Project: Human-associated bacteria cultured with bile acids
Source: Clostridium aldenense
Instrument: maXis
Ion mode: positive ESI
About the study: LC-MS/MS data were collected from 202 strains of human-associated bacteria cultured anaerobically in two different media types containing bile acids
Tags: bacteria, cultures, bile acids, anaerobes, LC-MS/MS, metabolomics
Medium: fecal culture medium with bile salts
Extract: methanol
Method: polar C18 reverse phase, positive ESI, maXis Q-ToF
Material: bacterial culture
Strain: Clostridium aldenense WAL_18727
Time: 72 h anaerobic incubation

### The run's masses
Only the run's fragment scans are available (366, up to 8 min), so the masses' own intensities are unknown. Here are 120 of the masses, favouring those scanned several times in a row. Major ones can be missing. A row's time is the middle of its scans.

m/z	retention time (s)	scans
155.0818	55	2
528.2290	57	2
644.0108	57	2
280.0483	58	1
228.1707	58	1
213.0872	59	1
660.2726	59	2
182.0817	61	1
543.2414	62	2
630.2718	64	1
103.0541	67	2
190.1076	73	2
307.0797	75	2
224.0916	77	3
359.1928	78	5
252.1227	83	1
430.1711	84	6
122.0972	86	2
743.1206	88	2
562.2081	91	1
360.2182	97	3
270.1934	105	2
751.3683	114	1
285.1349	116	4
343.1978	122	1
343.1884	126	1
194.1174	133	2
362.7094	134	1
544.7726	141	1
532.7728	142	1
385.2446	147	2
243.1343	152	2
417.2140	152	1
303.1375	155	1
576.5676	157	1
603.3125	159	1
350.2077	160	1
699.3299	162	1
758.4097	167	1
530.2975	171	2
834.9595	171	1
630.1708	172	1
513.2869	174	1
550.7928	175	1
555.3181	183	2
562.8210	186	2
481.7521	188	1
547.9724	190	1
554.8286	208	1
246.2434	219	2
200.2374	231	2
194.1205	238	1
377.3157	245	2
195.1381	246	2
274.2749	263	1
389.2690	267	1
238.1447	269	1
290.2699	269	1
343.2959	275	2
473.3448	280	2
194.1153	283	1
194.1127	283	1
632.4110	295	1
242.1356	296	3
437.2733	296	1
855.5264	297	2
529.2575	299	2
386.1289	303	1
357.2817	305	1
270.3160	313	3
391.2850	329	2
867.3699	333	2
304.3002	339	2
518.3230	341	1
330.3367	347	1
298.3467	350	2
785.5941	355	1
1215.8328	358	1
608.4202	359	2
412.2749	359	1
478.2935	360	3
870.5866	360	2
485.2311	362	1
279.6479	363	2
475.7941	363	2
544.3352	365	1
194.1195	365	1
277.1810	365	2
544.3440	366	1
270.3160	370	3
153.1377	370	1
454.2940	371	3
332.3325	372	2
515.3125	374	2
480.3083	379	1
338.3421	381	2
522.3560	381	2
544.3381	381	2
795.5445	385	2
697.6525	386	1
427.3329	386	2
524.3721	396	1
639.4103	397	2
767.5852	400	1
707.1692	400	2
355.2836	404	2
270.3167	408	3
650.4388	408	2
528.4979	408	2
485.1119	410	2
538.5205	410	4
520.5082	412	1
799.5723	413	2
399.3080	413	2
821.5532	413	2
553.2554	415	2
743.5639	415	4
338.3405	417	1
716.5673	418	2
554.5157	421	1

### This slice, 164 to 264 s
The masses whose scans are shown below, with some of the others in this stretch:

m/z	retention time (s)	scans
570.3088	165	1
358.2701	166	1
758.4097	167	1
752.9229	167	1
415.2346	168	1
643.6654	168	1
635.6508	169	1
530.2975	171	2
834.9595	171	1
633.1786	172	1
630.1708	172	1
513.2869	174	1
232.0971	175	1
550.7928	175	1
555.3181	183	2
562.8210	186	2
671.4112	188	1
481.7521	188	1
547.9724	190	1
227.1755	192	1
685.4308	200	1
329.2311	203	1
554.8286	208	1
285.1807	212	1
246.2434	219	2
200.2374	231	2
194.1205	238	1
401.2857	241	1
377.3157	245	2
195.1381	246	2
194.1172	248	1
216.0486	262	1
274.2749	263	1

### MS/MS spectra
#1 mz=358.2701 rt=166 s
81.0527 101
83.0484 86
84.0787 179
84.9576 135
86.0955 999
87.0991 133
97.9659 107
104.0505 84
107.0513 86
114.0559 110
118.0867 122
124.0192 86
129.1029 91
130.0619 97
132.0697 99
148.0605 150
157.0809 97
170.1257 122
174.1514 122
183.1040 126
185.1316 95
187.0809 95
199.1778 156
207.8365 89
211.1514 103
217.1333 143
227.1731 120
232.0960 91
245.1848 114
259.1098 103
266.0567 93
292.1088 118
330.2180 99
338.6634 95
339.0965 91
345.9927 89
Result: Ion formula C18H36N3O4+; adduct and structure open. This scan alone may not settle the call.

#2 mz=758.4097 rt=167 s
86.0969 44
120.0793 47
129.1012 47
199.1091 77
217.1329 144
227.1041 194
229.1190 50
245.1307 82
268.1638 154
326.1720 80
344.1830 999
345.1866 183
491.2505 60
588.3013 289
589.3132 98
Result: Ion C37H56N7O10+, likely [M+H]+ of C37H55N7O10; structure open. Class: Carboxylic acids and derivatives.
Structure candidates for C37H55N7O10 [M+H]+, most likely first:
CC(NC(=O)C(N)C(C)C)C(=O)N1CCCC1C(=O)NC(Cc1ccccc1)C(=O)N1CCCC1C(=O)NC(CCC(=O)O)C(=O)NC(C(=O)O)C(C)C (in silico) (0.22)
other (0.78)
Fragment ions:
m/z 86.0969 C5H12N+
m/z 217.1329 C13H17N2O+
m/z 227.1041 C11H11N6+
m/z 491.2505 C24H35N4O7+

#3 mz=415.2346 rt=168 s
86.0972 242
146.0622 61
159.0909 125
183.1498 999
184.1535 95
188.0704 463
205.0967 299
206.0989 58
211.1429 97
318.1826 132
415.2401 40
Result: Tentatively CC(C)CC(NC(=O)C1CCCN1)C(=O)NC(Cc1c[nH]c2ccccc12)C(=O)O or a related isomer (C22H30N4O4, [M+H]+).
Structure candidates for C22H30N4O4 [M+H]+, most likely first:
CC(C)CC(NC(=O)C1CCCN1)C(=O)NC(Cc1c[nH]c2ccccc12)C(=O)O (0.27)
CCC(C)C(NC(=O)C1CCCN1)C(=O)NC(Cc1c[nH]c2ccccc12)C(=O)O (0.20)
other (0.53)
Fragment ions:
m/z 86.0972 C5H12N+
m/z 159.0909 C10H11N2+
m/z 183.1498 C10H19N2O+
m/z 188.0704 C11H10NO2+
m/z 205.0967 C11H13N2O2+
m/z 211.1429 C11H19N2O2+

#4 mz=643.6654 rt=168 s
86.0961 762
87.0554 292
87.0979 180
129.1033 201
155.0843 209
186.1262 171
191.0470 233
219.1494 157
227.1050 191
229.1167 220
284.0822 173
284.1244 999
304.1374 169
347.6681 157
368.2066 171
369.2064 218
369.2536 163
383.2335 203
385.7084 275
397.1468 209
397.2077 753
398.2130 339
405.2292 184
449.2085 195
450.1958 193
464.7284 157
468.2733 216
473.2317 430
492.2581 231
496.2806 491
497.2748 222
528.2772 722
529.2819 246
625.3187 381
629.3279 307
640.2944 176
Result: Small ions: 87.0554 C3H7N2O+, 86.0961 C5H12N+. Commonly read as 86.0961 (leucine or isoleucine immonium), though other structures fit.

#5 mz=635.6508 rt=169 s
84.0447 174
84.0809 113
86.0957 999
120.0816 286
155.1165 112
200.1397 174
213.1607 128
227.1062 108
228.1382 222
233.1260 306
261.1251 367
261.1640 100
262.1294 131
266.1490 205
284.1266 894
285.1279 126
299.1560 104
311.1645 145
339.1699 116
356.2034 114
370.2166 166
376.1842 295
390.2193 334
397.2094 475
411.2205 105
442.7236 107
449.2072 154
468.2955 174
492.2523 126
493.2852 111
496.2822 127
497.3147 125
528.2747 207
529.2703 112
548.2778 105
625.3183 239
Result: Small ions: 120.0816 C8H10N+, 86.0957 C5H12N+, 84.0809 C5H10N+, 84.0447 C4H6NO+. Commonly read as 120.0816 (phenylalanine immonium), 86.0957 (leucine or isoleucine immonium), 84.0447 (glutamate or glutamine fragment), though other structures fit.

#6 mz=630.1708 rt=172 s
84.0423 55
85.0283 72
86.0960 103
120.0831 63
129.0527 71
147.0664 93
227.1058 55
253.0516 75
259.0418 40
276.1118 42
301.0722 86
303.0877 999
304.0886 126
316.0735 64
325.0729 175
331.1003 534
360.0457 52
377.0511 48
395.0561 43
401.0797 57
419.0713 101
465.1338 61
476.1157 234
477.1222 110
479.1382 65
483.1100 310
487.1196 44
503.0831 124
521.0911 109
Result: Small ions: 86.0960 C5H12N+, 85.0283 C4H5O2+.

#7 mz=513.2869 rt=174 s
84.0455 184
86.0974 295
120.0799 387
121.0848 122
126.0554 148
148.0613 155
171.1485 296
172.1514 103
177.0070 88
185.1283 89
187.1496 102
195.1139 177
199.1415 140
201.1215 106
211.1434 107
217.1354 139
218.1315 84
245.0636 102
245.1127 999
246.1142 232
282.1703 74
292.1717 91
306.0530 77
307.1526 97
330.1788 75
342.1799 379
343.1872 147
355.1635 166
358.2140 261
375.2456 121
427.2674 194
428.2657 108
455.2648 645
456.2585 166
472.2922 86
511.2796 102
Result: Small ions: 126.0554 C6H8NO2+, 120.0799 C8H10N+. Commonly read as 120.0799 (phenylalanine immonium), though other structures fit.

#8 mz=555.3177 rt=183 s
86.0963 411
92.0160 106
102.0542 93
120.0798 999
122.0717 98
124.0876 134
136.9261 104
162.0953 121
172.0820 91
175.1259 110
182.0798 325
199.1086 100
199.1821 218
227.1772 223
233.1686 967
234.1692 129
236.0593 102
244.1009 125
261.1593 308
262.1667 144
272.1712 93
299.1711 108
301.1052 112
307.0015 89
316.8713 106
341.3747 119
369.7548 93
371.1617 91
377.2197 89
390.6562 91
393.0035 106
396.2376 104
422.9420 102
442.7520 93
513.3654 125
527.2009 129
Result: Best ion formula, uncertain: C30H43N4O6+.
Fragment ions:
m/z 86.0963 C5H12N+
m/z 102.0542 C4H8NO2+
m/z 120.0798 C8H10N+
m/z 122.0717 C6H8N3+
m/z 124.0876 C6H10N3+
m/z 182.0798 C7H10N4O2+•
m/z 199.1086 C9H15N2O3+
m/z 236.0593 C14H8N2O2+•
m/z 244.1009 C17H12N2+•
m/z 261.1593 C15H21N2O2+
m/z 262.1667 C15H22N2O2+•
m/z 299.1711 C13H23N4O4+
m/z 371.1617 C20H23N2O5+ loss of C10H20N2O
m/z 396.2376 C21H34NO6+ loss of C9H9N3

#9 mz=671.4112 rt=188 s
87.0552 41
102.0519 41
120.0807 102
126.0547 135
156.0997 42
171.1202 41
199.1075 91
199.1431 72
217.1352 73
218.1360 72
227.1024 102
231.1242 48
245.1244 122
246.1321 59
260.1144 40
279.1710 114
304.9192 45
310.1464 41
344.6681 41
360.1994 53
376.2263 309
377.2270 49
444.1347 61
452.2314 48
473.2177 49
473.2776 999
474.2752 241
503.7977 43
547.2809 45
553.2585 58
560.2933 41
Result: Best ion formula, uncertain: C35H55N6O7+. This scan alone may not settle the call.
Structure candidates for C35H54N6O7 [M+H]+, most likely first:
CC(C)CC(NC(=O)C(Cc1ccccc1)NC(=O)C1CCCN1C(=O)C1CCCN1C(=O)C(NC(=O)C(N)C(C)C)C(C)C)C(=O)O (0.25)
other (0.75)
Fragment ions:
m/z 87.0552 C3H7N2O+
m/z 120.0807 C8H10N+
m/z 126.0547 C6H8NO2+
m/z 199.1075 C9H15N2O3+
m/z 227.1024 C10H15N2O4+
m/z 231.1242 C12H15N4O+
m/z 245.1244 C9H17N4O4+
m/z 260.1144 C12H14N5O2+
m/z 279.1710 C15H23N2O3+
m/z 376.2263 C25H30NO2+
m/z 452.2314 C24H30N5O4+
m/z 473.2776 C25H37N4O5+ loss of C10H18N2O2

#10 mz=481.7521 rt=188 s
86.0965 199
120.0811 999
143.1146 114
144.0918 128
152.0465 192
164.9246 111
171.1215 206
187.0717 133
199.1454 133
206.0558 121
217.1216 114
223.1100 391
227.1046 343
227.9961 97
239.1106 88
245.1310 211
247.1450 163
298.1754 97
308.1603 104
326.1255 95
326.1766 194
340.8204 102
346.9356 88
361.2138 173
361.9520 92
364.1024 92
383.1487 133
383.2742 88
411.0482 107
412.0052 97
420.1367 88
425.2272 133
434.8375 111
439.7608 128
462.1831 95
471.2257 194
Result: Small ions: 120.0811 C8H10N+, 86.0965 C5H12N+. Commonly read as 120.0811 (phenylalanine immonium), 86.0965 (leucine or isoleucine immonium), though other structures fit.

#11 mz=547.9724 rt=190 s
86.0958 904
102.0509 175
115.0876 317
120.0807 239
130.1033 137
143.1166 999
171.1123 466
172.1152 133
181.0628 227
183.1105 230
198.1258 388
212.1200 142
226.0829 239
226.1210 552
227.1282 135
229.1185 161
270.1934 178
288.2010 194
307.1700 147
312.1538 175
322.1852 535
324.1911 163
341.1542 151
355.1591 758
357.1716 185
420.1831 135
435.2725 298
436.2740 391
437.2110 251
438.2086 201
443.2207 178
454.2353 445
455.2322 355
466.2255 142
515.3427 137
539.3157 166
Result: Small ions: 120.0807 C8H10N+, 86.0958 C5H12N+. Commonly read as 120.0807 (phenylalanine immonium), 86.0958 (leucine or isoleucine immonium), though other structures fit.

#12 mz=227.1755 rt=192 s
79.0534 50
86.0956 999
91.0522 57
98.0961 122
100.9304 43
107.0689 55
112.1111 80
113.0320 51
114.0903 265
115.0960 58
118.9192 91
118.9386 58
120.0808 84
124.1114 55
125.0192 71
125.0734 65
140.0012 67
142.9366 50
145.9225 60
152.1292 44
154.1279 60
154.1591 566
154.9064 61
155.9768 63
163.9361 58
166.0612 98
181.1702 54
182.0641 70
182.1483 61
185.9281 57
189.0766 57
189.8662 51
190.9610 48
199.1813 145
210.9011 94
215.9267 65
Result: Ion C12H23N2O2+, likely [M+H]+ of C12H22N2O2; structure open. Class: Carboxylic acids and derivatives.
Fragment ions:
m/z 79.0534 C6H7+ loss of C6H16N2O2
m/z 86.0956 C5H12N+ loss of C7H11NO2
m/z 98.0961 C6H12N+ loss of C6H11NO2
m/z 112.1111 C7H14N+ loss of C5H9NO2
m/z 120.0808 C8H10N+
m/z 124.1114 C8H14N+ loss of C4H9NO2
m/z 154.1591 C10H20N+ loss of C2H3NO2
m/z 181.1702 C11H21N2+ loss of CH2O2
m/z 199.1813 C11H23N2O+ loss of CO

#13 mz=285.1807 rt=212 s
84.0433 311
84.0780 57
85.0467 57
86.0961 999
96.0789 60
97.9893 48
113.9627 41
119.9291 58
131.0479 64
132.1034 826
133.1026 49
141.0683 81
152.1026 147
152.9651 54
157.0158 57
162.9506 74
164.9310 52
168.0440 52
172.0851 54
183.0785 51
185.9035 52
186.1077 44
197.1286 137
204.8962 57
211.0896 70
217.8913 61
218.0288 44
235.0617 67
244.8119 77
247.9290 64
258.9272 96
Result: Best ion formula, uncertain: C14H25N2O4+.

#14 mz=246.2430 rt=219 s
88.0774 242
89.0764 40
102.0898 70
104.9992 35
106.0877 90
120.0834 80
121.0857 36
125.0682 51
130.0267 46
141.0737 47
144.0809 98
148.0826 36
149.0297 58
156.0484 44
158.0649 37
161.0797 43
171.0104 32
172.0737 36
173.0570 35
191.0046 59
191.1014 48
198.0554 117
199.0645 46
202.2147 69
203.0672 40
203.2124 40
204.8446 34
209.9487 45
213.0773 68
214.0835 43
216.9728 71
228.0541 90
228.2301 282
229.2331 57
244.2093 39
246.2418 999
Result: Best ion formula, uncertain: C14H32NO2+.

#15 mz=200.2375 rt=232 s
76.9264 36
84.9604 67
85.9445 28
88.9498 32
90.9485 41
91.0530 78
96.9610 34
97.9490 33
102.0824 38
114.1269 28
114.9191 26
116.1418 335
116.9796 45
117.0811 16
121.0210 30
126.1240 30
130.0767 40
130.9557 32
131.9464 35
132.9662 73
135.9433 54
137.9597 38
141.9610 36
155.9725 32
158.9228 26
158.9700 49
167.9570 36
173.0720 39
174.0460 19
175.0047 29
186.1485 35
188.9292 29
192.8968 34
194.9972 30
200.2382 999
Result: Best ion formula, uncertain: C13H30N+.

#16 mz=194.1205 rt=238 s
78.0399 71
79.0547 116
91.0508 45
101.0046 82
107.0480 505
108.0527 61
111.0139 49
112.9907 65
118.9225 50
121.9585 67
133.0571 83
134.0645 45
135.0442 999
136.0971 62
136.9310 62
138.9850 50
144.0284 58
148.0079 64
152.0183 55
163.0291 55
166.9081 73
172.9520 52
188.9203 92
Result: No confident match or formula.

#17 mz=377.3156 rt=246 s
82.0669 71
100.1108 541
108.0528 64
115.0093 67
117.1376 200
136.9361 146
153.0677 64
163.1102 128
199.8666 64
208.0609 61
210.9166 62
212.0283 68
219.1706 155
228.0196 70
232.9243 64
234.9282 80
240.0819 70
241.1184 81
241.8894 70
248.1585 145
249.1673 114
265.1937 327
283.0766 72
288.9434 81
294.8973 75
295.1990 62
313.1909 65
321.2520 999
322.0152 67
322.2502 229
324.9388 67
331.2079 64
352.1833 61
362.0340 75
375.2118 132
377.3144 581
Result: Best ion formula, uncertain: C23H41N2O2+. This scan alone may not settle the call.

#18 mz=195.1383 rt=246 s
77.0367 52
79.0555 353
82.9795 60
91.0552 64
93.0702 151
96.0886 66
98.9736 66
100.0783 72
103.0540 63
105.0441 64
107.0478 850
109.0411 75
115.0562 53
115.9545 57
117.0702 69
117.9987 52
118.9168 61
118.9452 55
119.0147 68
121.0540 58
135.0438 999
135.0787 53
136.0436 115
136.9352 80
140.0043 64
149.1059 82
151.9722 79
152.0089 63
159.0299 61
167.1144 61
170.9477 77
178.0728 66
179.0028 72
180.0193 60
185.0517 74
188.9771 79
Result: Best ion formula, uncertain: C12H19O2+.

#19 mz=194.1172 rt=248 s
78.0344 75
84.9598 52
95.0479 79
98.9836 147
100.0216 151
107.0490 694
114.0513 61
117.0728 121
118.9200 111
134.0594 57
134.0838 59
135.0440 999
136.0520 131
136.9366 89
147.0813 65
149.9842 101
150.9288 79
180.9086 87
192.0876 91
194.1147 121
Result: Best ion formula, uncertain: C11H16NO2+. This scan alone may not settle the call.
Fragment ions:
m/z 78.0344 C5H4N+ loss of C6H12O2
m/z 107.0490 C7H7O+ loss of C4H9NO
m/z 134.0594 C8H8NO+ loss of C3H8O
m/z 135.0440 C8H7O2+ loss of C3H9N
m/z 136.0520 C8H8O2+•
m/z 147.0813 C10H11O+ loss of CH5NO

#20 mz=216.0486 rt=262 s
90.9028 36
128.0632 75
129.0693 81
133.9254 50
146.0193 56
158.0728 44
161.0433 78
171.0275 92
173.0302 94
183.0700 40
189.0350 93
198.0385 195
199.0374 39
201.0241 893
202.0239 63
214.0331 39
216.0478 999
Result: Ion C12H10NOS+, likely [M+H]+ of C12H9NOS; structure open. This scan alone may not settle the call.
Fragment ions:
m/z 129.0693 C10H9+ loss of C2HNOS
m/z 173.0302 C10H7NS+•
m/z 201.0241 C11H7NOS+•
m/z 216.0478 C12H10NOS+ (precursor)

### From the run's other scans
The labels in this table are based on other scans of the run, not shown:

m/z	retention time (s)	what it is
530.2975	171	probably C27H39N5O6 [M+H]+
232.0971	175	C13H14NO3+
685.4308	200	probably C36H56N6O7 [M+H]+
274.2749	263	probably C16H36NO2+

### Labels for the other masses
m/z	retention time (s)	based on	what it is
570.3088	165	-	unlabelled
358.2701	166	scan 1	probably C18H36N3O4+
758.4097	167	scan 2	probably C37H55N7O10 [M+H]+
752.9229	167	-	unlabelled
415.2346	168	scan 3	tentatively CC(C)CC(NC(=O)C1CCCN1)C(=O)NC(Cc1c[nH]c2ccccc12)C(=O)O or an isomer, C22H30N4O4 [M+H]+
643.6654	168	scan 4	unlabelled
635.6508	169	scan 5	unlabelled
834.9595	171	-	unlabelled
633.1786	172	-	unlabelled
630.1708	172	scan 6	unlabelled
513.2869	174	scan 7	unlabelled
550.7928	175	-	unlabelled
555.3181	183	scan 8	tentatively C30H43N4O6+
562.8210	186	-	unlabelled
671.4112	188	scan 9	tentatively C35H55N6O7+
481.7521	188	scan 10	unlabelled
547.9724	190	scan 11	unlabelled
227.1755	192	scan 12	probably C12H22N2O2 [M+H]+
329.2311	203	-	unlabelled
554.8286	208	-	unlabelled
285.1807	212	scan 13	tentatively C14H25N2O4+
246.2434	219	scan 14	tentatively C14H32NO2+
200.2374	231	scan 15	tentatively C13H30N+
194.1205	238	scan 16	unlabelled
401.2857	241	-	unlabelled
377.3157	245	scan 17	tentatively C23H41N2O2+
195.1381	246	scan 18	tentatively C12H19O2+
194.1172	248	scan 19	tentatively C11H16NO2+
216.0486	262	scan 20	probably C12H9NOS [M+H]+